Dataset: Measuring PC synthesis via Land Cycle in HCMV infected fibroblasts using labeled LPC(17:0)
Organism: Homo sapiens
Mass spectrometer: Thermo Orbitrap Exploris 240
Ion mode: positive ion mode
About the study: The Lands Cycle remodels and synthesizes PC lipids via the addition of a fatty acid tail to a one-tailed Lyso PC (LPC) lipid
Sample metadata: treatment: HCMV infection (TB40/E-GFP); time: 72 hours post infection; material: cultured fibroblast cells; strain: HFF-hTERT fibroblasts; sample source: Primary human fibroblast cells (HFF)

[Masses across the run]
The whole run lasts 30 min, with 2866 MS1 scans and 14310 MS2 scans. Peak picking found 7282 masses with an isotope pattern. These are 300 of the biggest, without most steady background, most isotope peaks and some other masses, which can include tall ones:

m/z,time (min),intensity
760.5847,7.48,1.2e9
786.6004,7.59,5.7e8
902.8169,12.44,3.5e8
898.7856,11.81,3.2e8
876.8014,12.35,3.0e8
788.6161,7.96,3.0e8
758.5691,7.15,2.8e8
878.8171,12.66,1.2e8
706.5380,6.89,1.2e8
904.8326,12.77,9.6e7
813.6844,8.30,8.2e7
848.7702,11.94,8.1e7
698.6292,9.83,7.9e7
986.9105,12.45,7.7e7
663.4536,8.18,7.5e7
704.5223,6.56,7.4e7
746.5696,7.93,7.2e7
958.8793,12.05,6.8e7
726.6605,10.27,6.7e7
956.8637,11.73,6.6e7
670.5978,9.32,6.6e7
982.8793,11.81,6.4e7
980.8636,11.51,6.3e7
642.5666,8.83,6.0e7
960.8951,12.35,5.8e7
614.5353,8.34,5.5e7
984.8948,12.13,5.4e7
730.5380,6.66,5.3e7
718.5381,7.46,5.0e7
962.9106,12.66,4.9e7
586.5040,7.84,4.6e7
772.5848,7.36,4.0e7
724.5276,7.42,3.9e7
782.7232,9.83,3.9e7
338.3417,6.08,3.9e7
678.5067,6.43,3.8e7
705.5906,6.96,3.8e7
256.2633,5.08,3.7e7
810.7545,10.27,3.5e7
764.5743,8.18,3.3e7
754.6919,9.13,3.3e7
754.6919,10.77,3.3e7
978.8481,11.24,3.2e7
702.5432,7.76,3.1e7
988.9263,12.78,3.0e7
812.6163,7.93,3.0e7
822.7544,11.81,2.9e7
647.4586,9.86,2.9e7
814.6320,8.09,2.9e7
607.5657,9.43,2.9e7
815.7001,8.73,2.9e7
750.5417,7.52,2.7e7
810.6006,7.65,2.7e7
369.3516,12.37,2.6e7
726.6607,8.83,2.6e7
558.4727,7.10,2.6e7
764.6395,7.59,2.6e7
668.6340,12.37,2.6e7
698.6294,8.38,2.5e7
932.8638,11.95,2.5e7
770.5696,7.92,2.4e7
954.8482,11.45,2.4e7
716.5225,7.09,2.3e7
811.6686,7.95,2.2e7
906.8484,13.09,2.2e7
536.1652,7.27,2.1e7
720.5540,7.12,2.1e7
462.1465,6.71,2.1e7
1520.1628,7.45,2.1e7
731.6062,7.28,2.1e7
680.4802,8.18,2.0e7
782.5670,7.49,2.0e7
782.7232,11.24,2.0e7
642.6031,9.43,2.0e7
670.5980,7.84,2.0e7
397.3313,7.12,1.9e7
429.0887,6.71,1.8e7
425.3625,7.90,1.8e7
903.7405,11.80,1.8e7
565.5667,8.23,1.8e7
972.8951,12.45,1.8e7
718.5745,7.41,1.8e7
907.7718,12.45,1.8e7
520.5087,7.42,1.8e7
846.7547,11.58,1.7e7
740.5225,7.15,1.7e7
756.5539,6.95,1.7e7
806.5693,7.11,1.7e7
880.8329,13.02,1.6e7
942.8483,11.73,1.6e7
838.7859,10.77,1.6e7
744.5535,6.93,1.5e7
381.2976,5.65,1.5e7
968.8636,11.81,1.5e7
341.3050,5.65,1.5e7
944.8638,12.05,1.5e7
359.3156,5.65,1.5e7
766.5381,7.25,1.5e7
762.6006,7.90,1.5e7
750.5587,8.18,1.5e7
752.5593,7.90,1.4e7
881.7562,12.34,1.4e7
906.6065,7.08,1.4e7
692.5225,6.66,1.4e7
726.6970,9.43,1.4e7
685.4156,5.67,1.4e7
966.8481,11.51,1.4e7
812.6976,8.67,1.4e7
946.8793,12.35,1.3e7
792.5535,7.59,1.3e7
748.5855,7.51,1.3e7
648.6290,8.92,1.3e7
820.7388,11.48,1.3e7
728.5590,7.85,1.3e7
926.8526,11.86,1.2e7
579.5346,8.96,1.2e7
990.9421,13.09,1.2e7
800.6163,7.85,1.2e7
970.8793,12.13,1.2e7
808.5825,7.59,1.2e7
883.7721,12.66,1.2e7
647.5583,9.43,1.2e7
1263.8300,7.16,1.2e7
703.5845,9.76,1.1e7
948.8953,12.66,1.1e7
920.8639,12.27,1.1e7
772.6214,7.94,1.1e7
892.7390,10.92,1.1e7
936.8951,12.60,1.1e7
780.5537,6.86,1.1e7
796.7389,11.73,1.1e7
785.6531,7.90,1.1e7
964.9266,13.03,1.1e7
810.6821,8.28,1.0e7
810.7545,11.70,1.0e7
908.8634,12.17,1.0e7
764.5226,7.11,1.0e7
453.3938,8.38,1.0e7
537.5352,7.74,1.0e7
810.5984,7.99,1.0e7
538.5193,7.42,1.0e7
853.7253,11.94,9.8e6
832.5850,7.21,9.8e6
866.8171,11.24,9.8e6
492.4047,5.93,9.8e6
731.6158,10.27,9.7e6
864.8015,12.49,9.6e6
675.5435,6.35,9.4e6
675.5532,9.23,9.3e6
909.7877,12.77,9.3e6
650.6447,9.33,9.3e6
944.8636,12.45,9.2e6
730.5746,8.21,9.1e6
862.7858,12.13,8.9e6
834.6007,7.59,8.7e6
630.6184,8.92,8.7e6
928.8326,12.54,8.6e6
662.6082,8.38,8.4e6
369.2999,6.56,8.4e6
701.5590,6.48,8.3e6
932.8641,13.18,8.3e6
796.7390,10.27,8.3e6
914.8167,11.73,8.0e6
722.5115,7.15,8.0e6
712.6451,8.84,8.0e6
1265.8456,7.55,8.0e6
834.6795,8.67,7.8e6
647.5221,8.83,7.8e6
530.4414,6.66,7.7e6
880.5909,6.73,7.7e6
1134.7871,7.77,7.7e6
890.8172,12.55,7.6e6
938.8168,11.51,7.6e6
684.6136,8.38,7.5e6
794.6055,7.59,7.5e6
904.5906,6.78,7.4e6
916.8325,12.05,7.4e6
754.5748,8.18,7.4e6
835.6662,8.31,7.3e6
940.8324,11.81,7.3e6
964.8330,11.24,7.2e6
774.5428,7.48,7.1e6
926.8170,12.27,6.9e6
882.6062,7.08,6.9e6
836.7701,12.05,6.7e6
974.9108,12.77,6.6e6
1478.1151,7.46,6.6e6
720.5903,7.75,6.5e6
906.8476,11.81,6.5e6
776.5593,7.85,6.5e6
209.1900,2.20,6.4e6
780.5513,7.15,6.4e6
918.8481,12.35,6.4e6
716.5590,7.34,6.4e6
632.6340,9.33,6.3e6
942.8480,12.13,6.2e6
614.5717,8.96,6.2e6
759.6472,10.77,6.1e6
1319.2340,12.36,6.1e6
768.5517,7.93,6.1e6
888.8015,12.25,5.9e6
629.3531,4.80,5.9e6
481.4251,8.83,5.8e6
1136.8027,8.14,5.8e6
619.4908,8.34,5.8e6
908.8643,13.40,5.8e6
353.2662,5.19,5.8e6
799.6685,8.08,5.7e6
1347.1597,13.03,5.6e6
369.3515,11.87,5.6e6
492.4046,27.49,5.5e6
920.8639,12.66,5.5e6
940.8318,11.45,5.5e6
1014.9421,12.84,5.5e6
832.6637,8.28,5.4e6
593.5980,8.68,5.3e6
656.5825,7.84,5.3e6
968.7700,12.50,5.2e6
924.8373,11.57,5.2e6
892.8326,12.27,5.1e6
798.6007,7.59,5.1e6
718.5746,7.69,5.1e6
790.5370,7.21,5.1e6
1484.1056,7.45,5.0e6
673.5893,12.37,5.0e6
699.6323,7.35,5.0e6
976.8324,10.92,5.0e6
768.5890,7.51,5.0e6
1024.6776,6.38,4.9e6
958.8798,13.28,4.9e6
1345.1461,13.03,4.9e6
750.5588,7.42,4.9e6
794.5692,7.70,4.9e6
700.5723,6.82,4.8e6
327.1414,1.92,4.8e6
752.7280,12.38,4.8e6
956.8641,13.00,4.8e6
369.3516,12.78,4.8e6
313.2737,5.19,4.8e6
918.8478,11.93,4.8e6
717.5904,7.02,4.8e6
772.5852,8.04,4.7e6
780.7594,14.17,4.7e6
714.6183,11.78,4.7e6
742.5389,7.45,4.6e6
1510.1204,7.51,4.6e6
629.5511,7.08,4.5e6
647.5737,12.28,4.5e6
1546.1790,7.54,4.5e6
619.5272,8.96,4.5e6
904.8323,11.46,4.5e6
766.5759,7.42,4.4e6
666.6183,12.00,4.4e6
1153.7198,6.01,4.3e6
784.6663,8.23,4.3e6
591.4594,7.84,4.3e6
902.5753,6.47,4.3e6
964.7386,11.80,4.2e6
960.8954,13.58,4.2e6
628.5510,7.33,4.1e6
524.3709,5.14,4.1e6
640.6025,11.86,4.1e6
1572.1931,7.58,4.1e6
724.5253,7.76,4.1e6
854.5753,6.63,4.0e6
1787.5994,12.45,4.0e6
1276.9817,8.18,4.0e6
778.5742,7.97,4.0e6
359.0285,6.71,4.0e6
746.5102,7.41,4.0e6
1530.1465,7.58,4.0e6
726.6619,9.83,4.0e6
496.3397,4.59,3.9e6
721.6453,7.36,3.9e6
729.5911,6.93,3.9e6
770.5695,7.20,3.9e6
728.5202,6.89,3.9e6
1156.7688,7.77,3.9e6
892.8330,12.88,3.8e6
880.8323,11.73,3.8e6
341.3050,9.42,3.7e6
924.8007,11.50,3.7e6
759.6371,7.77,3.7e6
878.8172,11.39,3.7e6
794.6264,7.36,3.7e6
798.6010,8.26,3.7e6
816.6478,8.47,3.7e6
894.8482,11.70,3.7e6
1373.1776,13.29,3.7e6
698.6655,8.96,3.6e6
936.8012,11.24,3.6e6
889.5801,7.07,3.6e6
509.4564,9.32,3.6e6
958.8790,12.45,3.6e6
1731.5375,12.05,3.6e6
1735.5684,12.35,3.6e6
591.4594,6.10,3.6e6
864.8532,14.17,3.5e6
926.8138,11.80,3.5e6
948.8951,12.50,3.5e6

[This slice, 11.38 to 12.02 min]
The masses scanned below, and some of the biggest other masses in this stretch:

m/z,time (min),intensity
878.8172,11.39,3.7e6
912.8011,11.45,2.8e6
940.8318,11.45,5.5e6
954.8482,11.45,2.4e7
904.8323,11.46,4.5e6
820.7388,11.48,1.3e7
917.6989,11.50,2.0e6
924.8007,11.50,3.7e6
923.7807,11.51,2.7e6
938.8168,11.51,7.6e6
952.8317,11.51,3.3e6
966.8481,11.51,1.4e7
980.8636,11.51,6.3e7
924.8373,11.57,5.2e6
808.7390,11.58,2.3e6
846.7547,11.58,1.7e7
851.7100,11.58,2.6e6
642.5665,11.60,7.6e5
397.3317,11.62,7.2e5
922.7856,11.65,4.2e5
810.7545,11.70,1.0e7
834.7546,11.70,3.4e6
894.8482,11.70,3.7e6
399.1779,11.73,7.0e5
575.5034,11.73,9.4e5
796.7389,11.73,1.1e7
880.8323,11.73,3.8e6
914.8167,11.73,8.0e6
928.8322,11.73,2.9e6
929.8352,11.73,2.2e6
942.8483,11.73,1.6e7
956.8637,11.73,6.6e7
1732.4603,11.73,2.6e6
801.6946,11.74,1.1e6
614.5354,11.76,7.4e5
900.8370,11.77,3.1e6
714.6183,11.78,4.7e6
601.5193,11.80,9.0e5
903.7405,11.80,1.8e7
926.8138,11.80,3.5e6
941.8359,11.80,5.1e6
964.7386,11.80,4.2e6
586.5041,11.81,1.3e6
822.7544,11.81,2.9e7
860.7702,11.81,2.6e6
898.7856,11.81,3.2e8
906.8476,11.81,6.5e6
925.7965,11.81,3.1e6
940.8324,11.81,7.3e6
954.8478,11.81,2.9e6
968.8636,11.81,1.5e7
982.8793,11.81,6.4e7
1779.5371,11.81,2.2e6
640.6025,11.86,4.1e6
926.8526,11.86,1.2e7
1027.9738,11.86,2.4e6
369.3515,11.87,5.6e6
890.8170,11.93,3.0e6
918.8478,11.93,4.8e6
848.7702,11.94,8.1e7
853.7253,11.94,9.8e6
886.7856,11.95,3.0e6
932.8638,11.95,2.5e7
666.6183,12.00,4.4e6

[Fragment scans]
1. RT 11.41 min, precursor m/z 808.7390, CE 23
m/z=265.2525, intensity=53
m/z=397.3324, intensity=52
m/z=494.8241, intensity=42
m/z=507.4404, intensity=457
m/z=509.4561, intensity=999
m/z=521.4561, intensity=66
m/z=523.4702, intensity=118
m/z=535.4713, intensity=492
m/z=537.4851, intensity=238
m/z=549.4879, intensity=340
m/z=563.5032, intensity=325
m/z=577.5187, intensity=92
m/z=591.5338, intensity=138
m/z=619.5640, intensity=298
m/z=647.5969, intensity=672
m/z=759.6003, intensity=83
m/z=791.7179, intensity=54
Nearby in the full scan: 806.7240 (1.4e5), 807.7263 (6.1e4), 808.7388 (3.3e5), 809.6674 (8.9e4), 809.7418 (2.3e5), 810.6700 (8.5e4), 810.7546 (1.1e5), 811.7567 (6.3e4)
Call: Level 3: TG 47:1 | C50H94O6 | [M+NH4]+.
Assigned peaks: m/z 647.5969 C42H79O4+ (loss of C8H19NO2); m/z 619.5640 C40H75O4+ (loss of C10H23NO2); m/z 591.5338 C38H71O4+; m/z 577.5187 C37H69O4+; m/z 563.5032 C36H67O4+; m/z 549.4879 C35H65O4+; m/z 535.4713 C34H63O4+; m/z 521.4561 C33H61O4+; m/z 509.4561 C32H61O4+; m/z 507.4404 C32H59O4+; m/z 265.2525 C18H33O+

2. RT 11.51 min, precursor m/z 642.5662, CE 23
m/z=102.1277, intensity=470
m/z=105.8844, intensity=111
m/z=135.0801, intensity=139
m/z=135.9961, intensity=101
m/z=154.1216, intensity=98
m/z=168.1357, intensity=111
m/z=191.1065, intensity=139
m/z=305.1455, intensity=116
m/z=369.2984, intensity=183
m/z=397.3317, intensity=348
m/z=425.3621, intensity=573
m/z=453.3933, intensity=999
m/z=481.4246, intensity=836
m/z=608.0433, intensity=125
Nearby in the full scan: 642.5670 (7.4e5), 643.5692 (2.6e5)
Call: The ion is C38H76NO6+.
Assigned peaks: m/z 481.4246 C30H57O4+ (loss of C8H19NO2); m/z 453.3933 C28H53O4+ (loss of C10H23NO2); m/z 425.3621 C26H49O4+; m/z 397.3317 C24H45O4+; m/z 191.1065 C12H15O2+; m/z 154.1216 C9H16NO+; m/z 135.0801 C9H11O+

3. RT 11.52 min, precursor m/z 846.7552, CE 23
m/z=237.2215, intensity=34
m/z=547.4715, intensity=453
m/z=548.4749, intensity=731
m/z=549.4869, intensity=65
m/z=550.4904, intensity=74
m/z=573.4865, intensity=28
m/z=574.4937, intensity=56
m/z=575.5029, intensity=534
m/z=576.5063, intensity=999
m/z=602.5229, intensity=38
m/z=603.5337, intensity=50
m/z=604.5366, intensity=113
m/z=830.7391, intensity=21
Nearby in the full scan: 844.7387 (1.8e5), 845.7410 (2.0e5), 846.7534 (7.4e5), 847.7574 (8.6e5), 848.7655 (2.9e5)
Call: Level 3: TG 50:3 | C53H96O6 | [M+NH4]+.
Assigned peaks: m/z 603.5337 C39H71O4+; m/z 575.5029 C37H67O4+; m/z 549.4869 C35H65O4+; m/z 547.4715 C35H63O4+

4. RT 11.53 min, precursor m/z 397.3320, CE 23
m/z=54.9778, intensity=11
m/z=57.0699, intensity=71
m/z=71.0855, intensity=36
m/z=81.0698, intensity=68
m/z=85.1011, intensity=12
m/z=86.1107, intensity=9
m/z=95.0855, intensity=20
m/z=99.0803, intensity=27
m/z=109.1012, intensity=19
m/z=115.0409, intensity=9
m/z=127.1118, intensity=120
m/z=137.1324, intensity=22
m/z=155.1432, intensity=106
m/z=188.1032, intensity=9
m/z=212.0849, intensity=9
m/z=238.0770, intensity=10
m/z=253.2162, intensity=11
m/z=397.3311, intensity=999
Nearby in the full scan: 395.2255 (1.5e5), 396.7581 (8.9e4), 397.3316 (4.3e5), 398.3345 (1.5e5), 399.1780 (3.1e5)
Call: The ion is C24H45O4+. Class: Fatty Acyls. Possibly formed in the source.
Assigned peaks: m/z 397.3311 C24H45O4+ (precursor); m/z 253.2162 C16H29O2+ (loss of C8H16O2); m/z 155.1432 C10H19O+; m/z 137.1324 C10H17+; m/z 127.1118 C8H15O+; m/z 109.1012 C8H13+; m/z 99.0803 C6H11O+; m/z 95.0855 C7H11+; m/z 85.1011 C6H13+; m/z 81.0698 C6H9+; m/z 71.0855 C5H11+; m/z 57.0699 C4H9+

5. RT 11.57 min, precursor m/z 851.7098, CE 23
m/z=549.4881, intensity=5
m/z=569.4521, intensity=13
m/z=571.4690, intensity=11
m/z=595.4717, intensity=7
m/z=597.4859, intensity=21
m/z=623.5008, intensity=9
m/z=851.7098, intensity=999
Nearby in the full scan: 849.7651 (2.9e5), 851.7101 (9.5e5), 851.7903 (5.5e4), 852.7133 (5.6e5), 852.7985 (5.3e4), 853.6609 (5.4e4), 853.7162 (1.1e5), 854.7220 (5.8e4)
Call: Comes out with scan 3, and the two masses fit one molecule, C53H96O6, as [M+NH4]+ there and [M+Na]+ here. The ion is then C53H96NaO6+.
Assigned peaks: m/z 851.7098 C53H96NaO6+ (precursor); m/z 623.5008 C39H68NaO4+; m/z 571.4690 C35H64NaO4+; m/z 569.4521 C35H62NaO4+; m/z 549.4881 C35H65O4+

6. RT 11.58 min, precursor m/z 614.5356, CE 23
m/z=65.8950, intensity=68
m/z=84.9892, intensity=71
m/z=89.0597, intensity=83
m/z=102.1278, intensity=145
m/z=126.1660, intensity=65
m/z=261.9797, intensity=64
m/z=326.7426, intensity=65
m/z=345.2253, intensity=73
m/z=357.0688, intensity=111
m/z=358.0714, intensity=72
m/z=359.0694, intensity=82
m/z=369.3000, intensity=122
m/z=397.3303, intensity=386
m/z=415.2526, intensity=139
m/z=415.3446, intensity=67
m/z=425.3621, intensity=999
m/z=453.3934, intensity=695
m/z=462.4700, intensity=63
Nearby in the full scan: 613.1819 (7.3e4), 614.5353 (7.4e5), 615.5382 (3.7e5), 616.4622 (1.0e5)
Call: C36H72NO6+; most likely C36H68O6 as [M+NH4]+. No structure assigned.
Assigned peaks: m/z 453.3934 C28H53O4+ (loss of C8H19NO2); m/z 425.3621 C26H49O4+ (loss of C10H23NO2); m/z 397.3303 C24H45O4+; m/z 369.3000 C22H41O4+

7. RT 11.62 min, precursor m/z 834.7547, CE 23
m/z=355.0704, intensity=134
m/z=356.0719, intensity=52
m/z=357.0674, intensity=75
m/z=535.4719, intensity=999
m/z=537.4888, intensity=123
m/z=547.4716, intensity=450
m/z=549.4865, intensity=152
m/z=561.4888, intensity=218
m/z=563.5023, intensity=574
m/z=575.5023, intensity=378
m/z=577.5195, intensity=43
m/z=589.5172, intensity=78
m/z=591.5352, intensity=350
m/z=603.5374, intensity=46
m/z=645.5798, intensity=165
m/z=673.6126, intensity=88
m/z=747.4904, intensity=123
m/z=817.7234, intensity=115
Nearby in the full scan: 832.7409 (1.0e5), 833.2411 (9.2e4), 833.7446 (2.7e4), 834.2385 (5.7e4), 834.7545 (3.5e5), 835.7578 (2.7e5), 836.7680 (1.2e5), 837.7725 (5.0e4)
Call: [M+NH4]+ of TG 49:2, C52H96O6 (rule-based lipid annotation). Sum composition; the individual chains are not resolved.
Assigned peaks: m/z 673.6126 C44H81O4+ (loss of C8H19NO2); m/z 645.5798 C42H77O4+ (loss of C10H23NO2); m/z 591.5352 C38H71O4+; m/z 589.5172 C38H69O4+; m/z 577.5195 C37H69O4+; m/z 575.5023 C37H67O4+; m/z 563.5023 C36H67O4+; m/z 561.4888 C36H65O4+; m/z 549.4865 C35H65O4+; m/z 547.4716 C35H63O4+; m/z 537.4888 C34H65O4+; m/z 535.4719 C34H63O4+

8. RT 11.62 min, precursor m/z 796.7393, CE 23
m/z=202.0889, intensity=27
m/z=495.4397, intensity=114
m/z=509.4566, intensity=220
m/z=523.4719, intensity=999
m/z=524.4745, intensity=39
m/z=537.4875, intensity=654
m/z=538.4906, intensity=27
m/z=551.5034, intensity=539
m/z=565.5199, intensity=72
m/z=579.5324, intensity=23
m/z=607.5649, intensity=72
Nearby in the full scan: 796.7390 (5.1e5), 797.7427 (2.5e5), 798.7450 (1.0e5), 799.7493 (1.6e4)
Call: Lipid: TG 46:0 (C49H94O6, [M+NH4]+). Only the total of carbons and double bonds is known.
Assigned peaks: m/z 607.5649 C39H75O4+ (loss of C10H23NO2); m/z 565.5199 C36H69O4+; m/z 551.5034 C35H67O4+; m/z 537.4875 C34H65O4+; m/z 523.4719 C33H63O4+; m/z 509.4566 C32H61O4+; m/z 495.4397 C31H59O4+

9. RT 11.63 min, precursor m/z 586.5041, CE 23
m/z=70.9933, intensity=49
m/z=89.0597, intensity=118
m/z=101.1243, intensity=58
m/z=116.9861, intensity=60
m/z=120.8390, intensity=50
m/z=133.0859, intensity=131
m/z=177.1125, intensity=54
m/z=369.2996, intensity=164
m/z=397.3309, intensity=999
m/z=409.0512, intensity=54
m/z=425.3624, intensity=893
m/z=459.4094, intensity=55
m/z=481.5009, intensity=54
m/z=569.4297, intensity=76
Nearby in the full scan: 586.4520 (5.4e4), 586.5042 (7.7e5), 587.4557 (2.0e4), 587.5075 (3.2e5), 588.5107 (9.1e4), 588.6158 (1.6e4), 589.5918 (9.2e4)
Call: Ion formula probably C34H68NO6+.
Assigned peaks: m/z 425.3624 C26H49O4+ (loss of C8H19NO2); m/z 397.3309 C24H45O4+ (loss of C10H23NO2); m/z 369.2996 C22H41O4+

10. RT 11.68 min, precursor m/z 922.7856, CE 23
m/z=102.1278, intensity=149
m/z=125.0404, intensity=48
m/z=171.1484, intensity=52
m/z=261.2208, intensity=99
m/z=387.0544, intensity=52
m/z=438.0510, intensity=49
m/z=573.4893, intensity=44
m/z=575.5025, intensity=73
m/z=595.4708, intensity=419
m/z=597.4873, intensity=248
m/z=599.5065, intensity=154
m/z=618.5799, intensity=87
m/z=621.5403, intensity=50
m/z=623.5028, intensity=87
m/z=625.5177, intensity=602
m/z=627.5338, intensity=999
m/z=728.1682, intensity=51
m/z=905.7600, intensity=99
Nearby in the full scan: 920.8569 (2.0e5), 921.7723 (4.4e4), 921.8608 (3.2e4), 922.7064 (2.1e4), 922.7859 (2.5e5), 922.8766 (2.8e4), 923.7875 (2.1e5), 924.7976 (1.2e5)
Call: C59H104NO6+; most likely C59H100O6 as [M+NH4]+. No structure assigned.
Assigned peaks: m/z 905.7600 C59H101O6+ (loss of NH3); m/z 627.5338 C41H71O4+; m/z 625.5177 C41H69O4+; m/z 623.5028 C41H67O4+; m/z 618.5799 C40H76NO3+; m/z 597.4873 C39H65O4+; m/z 595.4708 C39H63O4+; m/z 575.5025 C37H67O4+; m/z 261.2208 C18H29O+

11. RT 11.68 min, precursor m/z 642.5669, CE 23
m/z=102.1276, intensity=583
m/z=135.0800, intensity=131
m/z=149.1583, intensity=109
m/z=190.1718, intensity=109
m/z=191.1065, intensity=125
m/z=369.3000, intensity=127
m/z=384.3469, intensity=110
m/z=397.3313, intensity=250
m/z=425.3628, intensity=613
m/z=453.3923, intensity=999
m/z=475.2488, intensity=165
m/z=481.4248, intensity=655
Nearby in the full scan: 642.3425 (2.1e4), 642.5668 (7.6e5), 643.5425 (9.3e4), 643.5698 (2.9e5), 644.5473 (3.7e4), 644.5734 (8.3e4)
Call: The ion is C38H76NO6+.
Assigned peaks: m/z 481.4248 C30H57O4+ (loss of C8H19NO2); m/z 453.3923 C28H53O4+ (loss of C10H23NO2); m/z 425.3628 C26H49O4+; m/z 397.3313 C24H45O4+; m/z 384.3469 C23H46NO3+; m/z 369.3000 C22H41O4+; m/z 191.1065 C12H15O2+; m/z 190.1718 C14H22+•; m/z 135.0800 C9H11O+

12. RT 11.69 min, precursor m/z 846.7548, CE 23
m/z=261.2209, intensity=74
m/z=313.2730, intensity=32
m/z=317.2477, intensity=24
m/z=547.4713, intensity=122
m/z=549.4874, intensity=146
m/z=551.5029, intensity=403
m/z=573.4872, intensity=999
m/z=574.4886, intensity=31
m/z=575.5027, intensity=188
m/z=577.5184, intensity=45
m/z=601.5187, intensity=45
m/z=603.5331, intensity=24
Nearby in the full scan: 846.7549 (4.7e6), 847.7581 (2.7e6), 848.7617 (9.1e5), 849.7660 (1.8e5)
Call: Lipid: TG 50:3 (C53H96O6, [M+NH4]+).
Assigned peaks: m/z 601.5187 C39H69O4+; m/z 577.5184 C37H69O4+; m/z 575.5027 C37H67O4+; m/z 573.4872 C37H65O4+; m/z 551.5029 C35H67O4+; m/z 549.4874 C35H65O4+; m/z 547.4713 C35H63O4+; m/z 261.2209 C18H29O+

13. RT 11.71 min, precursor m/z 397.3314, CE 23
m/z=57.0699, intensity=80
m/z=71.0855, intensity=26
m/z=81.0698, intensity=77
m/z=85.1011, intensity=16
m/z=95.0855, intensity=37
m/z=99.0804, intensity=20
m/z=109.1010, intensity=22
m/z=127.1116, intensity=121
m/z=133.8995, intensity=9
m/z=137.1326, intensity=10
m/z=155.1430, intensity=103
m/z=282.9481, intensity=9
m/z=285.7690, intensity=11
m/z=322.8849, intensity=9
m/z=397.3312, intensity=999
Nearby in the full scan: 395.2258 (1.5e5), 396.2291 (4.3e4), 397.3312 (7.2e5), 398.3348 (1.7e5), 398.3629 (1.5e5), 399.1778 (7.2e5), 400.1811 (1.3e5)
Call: The ion is C24H45O4+. Possibly formed in the source.
Assigned peaks: m/z 397.3312 C24H45O4+ (precursor); m/z 155.1430 C10H19O+; m/z 137.1326 C10H17+; m/z 127.1116 C8H15O+; m/z 109.1010 C8H13+; m/z 99.0804 C6H11O+; m/z 95.0855 C7H11+; m/z 85.1011 C6H13+; m/z 81.0698 C6H9+; m/z 71.0855 C5H11+; m/z 57.0699 C4H9+

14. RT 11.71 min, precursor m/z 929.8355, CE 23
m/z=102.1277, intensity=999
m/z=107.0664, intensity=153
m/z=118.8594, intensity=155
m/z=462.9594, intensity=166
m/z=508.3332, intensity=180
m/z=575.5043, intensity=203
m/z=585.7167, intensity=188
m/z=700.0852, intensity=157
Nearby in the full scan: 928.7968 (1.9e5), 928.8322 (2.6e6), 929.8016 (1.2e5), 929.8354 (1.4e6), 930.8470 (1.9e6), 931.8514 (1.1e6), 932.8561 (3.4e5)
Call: Ion formula probably C59H110NO6+. What was isolated is the M+1 isotope of that ion.

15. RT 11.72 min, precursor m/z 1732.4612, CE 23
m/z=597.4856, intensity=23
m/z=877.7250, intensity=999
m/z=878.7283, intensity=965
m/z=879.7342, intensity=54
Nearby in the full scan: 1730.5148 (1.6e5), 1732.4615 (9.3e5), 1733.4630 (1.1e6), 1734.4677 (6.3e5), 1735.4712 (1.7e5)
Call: Ion formula probably C110H196NaO12+. This ion alone may not settle the call. Much of the strong signal is not assigned to this ion.

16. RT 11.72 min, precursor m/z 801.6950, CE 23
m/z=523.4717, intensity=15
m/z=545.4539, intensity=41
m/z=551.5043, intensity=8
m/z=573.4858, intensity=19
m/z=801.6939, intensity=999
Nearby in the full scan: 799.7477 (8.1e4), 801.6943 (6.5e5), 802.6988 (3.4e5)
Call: Comes out with scan 8, and together they fit one molecule, C49H94O6, as [M+NH4]+ there and [M+Na]+ here. So this ion is probably C49H94NaO6+.
Assigned peaks: m/z 801.6939 C49H94NaO6+ (precursor); m/z 573.4858 C35H66NaO4+; m/z 551.5043 C35H67O4+; m/z 545.4539 C33H62NaO4+; m/z 523.4717 C33H63O4+

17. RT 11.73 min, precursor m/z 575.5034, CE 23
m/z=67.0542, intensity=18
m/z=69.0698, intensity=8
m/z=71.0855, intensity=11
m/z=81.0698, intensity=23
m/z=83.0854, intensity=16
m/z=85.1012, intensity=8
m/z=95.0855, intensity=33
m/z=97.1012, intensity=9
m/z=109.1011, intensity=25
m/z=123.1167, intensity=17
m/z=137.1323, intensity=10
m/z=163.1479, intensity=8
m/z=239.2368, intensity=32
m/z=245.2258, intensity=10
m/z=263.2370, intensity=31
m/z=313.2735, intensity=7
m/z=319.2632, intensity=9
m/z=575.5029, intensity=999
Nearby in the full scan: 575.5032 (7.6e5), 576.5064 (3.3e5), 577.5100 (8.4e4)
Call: Ion formula probably C37H67O4+.
Assigned peaks: m/z 575.5029 C37H67O4+ (precursor); m/z 319.2632 C21H35O2+; m/z 313.2735 C19H37O3+; m/z 263.2370 C18H31O+; m/z 245.2258 C18H29+; m/z 239.2368 C16H31O+; m/z 163.1479 C12H19+; m/z 137.1323 C10H17+; m/z 123.1167 C9H15+; m/z 109.1011 C8H13+; m/z 97.1012 C7H13+; m/z 95.0855 C7H11+; m/z 85.1012 C6H13+; m/z 83.0854 C6H11+; m/z 81.0698 C6H9+; m/z 71.0855 C5H11+; m/z 69.0698 C5H9+; m/z 67.0542 C5H7+

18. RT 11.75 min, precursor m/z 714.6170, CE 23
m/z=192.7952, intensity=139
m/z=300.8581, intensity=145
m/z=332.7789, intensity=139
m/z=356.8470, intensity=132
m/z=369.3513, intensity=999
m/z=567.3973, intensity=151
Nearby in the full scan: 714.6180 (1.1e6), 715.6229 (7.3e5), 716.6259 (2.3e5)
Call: Fragments are those of a cholesteryl ester. Mass fits CE 22:6, C49H76O2, as [M+NH4]+. The chain is known only by its carbons and double bonds.
Assigned peaks: m/z 369.3513 C27H45+

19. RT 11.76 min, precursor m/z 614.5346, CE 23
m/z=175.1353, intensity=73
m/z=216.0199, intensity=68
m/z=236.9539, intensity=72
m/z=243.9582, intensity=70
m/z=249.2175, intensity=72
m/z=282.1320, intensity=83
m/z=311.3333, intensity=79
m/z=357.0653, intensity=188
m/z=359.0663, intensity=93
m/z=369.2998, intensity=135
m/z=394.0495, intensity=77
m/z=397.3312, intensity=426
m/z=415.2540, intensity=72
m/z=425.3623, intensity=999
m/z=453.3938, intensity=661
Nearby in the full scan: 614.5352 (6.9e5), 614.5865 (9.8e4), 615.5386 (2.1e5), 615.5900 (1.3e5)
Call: C36H72NO6+; most likely C36H68O6 as [M+NH4]+. No structure assigned. Class: Glycerolipids.
Assigned peaks: m/z 453.3938 C28H53O4+ (loss of C8H19NO2); m/z 425.3623 C26H49O4+ (loss of C10H23NO2); m/z 397.3312 C24H45O4+; m/z 369.2998 C22H41O4+

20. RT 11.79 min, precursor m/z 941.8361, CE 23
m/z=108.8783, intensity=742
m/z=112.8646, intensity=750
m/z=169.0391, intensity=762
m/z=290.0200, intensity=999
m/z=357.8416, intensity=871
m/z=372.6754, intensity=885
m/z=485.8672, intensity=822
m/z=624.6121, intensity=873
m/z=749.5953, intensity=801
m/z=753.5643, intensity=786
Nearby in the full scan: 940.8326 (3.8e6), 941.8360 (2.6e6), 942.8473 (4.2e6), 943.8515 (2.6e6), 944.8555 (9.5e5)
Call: Ion formula probably C60H110NO6+. What was isolated is the M+1 isotope of that ion.

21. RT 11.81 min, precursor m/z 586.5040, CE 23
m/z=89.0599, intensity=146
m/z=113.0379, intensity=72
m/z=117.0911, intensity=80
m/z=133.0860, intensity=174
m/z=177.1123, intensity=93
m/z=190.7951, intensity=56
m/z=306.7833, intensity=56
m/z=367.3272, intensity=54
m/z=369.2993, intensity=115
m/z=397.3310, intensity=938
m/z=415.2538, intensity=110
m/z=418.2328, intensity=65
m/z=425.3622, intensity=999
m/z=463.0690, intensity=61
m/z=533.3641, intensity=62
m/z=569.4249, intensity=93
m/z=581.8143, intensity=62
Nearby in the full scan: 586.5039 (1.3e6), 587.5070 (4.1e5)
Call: Ion formula probably C34H68NO6+.
Assigned peaks: m/z 425.3622 C26H49O4+ (loss of C8H19NO2); m/z 397.3310 C24H45O4+ (loss of C10H23NO2); m/z 369.2993 C22H41O4+; m/z 117.0911 C6H13O2+; m/z 113.0379 C9H5+

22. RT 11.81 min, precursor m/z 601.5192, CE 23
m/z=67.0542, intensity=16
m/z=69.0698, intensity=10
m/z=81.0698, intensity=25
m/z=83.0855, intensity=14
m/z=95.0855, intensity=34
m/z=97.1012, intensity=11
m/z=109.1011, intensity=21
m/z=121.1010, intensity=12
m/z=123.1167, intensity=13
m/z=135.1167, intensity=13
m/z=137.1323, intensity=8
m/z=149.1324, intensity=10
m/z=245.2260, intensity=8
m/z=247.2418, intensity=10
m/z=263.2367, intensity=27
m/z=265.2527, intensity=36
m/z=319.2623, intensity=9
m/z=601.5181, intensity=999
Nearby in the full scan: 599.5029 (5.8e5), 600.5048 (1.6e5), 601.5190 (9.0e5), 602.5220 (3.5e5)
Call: The ion is C39H69O4+. Class: Glycerolipids.
Assigned peaks: m/z 601.5181 C39H69O4+ (precursor); m/z 319.2623 C21H35O2+; m/z 265.2527 C18H33O+; m/z 263.2367 C18H31O+; m/z 247.2418 C18H31+; m/z 245.2260 C18H29+; m/z 149.1324 C11H17+; m/z 137.1323 C10H17+; m/z 135.1167 C10H15+; m/z 123.1167 C9H15+; m/z 121.1010 C9H13+; m/z 109.1011 C8H13+; m/z 97.1012 C7H13+; m/z 95.0855 C7H11+; m/z 83.0855 C6H11+; m/z 81.0698 C6H9+; m/z 69.0698 C5H9+; m/z 67.0542 C5H7+

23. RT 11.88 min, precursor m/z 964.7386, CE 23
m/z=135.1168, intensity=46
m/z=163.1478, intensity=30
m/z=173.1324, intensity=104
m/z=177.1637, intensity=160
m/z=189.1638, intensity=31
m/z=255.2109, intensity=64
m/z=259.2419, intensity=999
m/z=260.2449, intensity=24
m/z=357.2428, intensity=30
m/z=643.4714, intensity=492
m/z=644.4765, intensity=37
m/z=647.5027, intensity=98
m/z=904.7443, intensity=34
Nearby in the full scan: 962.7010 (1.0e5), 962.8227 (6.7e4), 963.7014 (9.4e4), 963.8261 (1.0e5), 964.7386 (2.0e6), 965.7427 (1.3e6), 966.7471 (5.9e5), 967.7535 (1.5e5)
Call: Ion formula probably C63H98NO6+.
Assigned peaks: m/z 647.5027 C43H67O4+; m/z 643.4714 C43H63O4+; m/z 259.2419 C19H31+; m/z 255.2109 C19H27+; m/z 177.1637 C13H21+; m/z 173.1324 C13H17+; m/z 135.1168 C10H15+

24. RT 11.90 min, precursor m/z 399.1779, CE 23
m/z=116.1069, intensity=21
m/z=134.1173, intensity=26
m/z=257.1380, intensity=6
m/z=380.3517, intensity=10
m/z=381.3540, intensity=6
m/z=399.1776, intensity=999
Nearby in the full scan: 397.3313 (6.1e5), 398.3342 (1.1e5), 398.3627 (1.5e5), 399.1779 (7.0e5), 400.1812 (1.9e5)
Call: Unknown.

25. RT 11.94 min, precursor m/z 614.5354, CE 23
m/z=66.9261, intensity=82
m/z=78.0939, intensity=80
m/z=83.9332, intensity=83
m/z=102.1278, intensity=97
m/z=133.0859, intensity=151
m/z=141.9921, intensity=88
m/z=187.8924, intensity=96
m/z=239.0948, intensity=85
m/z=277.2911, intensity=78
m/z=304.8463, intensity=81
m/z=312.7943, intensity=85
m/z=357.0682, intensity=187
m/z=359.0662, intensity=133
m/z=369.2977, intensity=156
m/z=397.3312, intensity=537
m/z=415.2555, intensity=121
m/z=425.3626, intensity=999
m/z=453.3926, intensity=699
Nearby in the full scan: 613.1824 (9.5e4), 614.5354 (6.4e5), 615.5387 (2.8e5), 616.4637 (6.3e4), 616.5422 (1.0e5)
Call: C36H72NO6+; most likely C36H68O6 as [M+NH4]+. No structure assigned. A better scan would help confirm this.
Assigned peaks: m/z 453.3926 C28H53O4+ (loss of C8H19NO2); m/z 425.3626 C26H49O4+ (loss of C10H23NO2); m/z 397.3312 C24H45O4+

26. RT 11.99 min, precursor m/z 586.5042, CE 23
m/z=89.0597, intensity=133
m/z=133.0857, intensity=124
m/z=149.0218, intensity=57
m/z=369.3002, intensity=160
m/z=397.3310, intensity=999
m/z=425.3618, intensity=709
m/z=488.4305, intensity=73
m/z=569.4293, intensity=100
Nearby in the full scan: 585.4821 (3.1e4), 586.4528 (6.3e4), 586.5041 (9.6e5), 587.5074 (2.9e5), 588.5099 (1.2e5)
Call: Ion formula probably C34H68NO6+.
Assigned peaks: m/z 488.4305 C28H58NO5+ (loss of C6H10O); m/z 425.3618 C26H49O4+ (loss of C8H19NO2); m/z 397.3310 C24H45O4+ (loss of C10H23NO2); m/z 369.3002 C22H41O4+

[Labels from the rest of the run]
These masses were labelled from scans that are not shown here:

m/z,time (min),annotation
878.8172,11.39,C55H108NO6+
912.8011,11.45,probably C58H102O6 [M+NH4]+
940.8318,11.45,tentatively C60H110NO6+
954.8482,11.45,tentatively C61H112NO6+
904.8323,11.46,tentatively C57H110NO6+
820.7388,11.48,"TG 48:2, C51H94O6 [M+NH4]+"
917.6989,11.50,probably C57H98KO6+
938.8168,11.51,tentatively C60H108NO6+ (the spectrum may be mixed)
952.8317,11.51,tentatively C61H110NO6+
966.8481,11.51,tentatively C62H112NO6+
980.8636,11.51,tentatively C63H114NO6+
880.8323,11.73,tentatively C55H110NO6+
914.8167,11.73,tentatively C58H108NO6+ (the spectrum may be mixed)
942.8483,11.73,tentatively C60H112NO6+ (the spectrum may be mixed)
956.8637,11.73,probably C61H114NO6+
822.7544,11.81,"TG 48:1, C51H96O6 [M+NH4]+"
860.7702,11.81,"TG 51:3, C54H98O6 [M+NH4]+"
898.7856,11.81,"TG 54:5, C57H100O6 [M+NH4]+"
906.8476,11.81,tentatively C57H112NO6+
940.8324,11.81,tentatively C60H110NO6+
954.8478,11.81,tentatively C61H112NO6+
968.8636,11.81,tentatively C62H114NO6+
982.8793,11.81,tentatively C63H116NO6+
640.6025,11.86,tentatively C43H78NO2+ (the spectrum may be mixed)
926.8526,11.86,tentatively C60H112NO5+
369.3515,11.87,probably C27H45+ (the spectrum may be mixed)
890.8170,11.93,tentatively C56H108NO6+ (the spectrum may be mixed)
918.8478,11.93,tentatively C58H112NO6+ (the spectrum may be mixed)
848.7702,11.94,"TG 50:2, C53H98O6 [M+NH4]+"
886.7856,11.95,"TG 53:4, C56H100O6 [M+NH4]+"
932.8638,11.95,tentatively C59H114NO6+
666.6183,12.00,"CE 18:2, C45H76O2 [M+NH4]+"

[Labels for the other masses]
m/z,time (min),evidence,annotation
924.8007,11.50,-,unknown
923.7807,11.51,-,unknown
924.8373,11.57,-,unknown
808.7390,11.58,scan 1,"TG 47:1, C50H94O6 [M+NH4]+"
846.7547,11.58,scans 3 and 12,"TG 50:3, C53H96O6 [M+NH4]+"
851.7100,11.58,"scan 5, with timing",probably [M+Na]+ of the molecule that gives 846.7547 (TG 50:3)
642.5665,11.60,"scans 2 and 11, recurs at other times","C38H76NO6+ (perhaps background, or a peak's tail)"
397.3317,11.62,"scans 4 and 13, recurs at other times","C24H45O4+ (perhaps background, or a peak's tail)"
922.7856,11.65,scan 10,probably C59H100O6 [M+NH4]+
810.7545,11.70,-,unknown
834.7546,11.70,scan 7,"TG 49:2, C52H96O6 [M+NH4]+"
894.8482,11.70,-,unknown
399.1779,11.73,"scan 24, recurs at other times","unknown (perhaps background, or a peak's tail)"
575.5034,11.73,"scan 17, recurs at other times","tentatively C37H67O4+ (perhaps background, or a peak's tail)"
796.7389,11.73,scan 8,"TG 46:0, C49H94O6 [M+NH4]+"
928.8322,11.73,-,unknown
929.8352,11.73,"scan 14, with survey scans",probably an isotope peak of 928.8322
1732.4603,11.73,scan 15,tentatively C110H196NaO12+ (the spectrum may be mixed)
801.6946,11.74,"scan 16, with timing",probably [M+Na]+ of the molecule that gives 796.7389 (TG 46:0)
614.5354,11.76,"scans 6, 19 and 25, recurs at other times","probably C36H68O6 [M+NH4]+ (perhaps background, or a peak's tail)"
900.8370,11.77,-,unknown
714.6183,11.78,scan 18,"CE 22:6, C49H76O2 [M+NH4]+"
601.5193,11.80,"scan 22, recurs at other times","C39H69O4+ (perhaps background, or a peak's tail)"
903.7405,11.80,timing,probably [M+Na]+ of the molecule that gives 898.7856 (TG 54:5)
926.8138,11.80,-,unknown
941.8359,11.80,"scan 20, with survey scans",probably an isotope peak of 940.8324
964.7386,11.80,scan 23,tentatively C63H98NO6+
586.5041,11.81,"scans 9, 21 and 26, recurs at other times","tentatively C34H68NO6+ (perhaps background, or a peak's tail)"
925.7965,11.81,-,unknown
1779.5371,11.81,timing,probably [2M+NH4]+ of the molecule that gives 898.7856 (TG 54:5)
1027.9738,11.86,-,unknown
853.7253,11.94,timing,probably [M+Na]+ of the molecule that gives 848.7702 (TG 50:2)

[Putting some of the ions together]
- At 11.58 min, 2 masses probably come from one molecule, TG 50:3 (C53H96O6): 846.7547 [M+NH4]+ and 851.7100 [M+Na]+.
- At 11.73 min, 2 masses probably come from one molecule, TG 46:0 (C49H94O6): 796.7389 [M+NH4]+ and 801.6946 [M+Na]+.
- At 11.81 min, 3 masses probably come from one molecule, TG 54:5 (C57H100O6): 898.7856 [M+NH4]+, 903.7405 [M+Na]+ and 1779.5371 [2M+NH4]+.
- At 11.94 min, 2 masses probably come from one molecule, TG 50:2 (C53H98O6): 848.7702 [M+NH4]+ and 853.7253 [M+Na]+.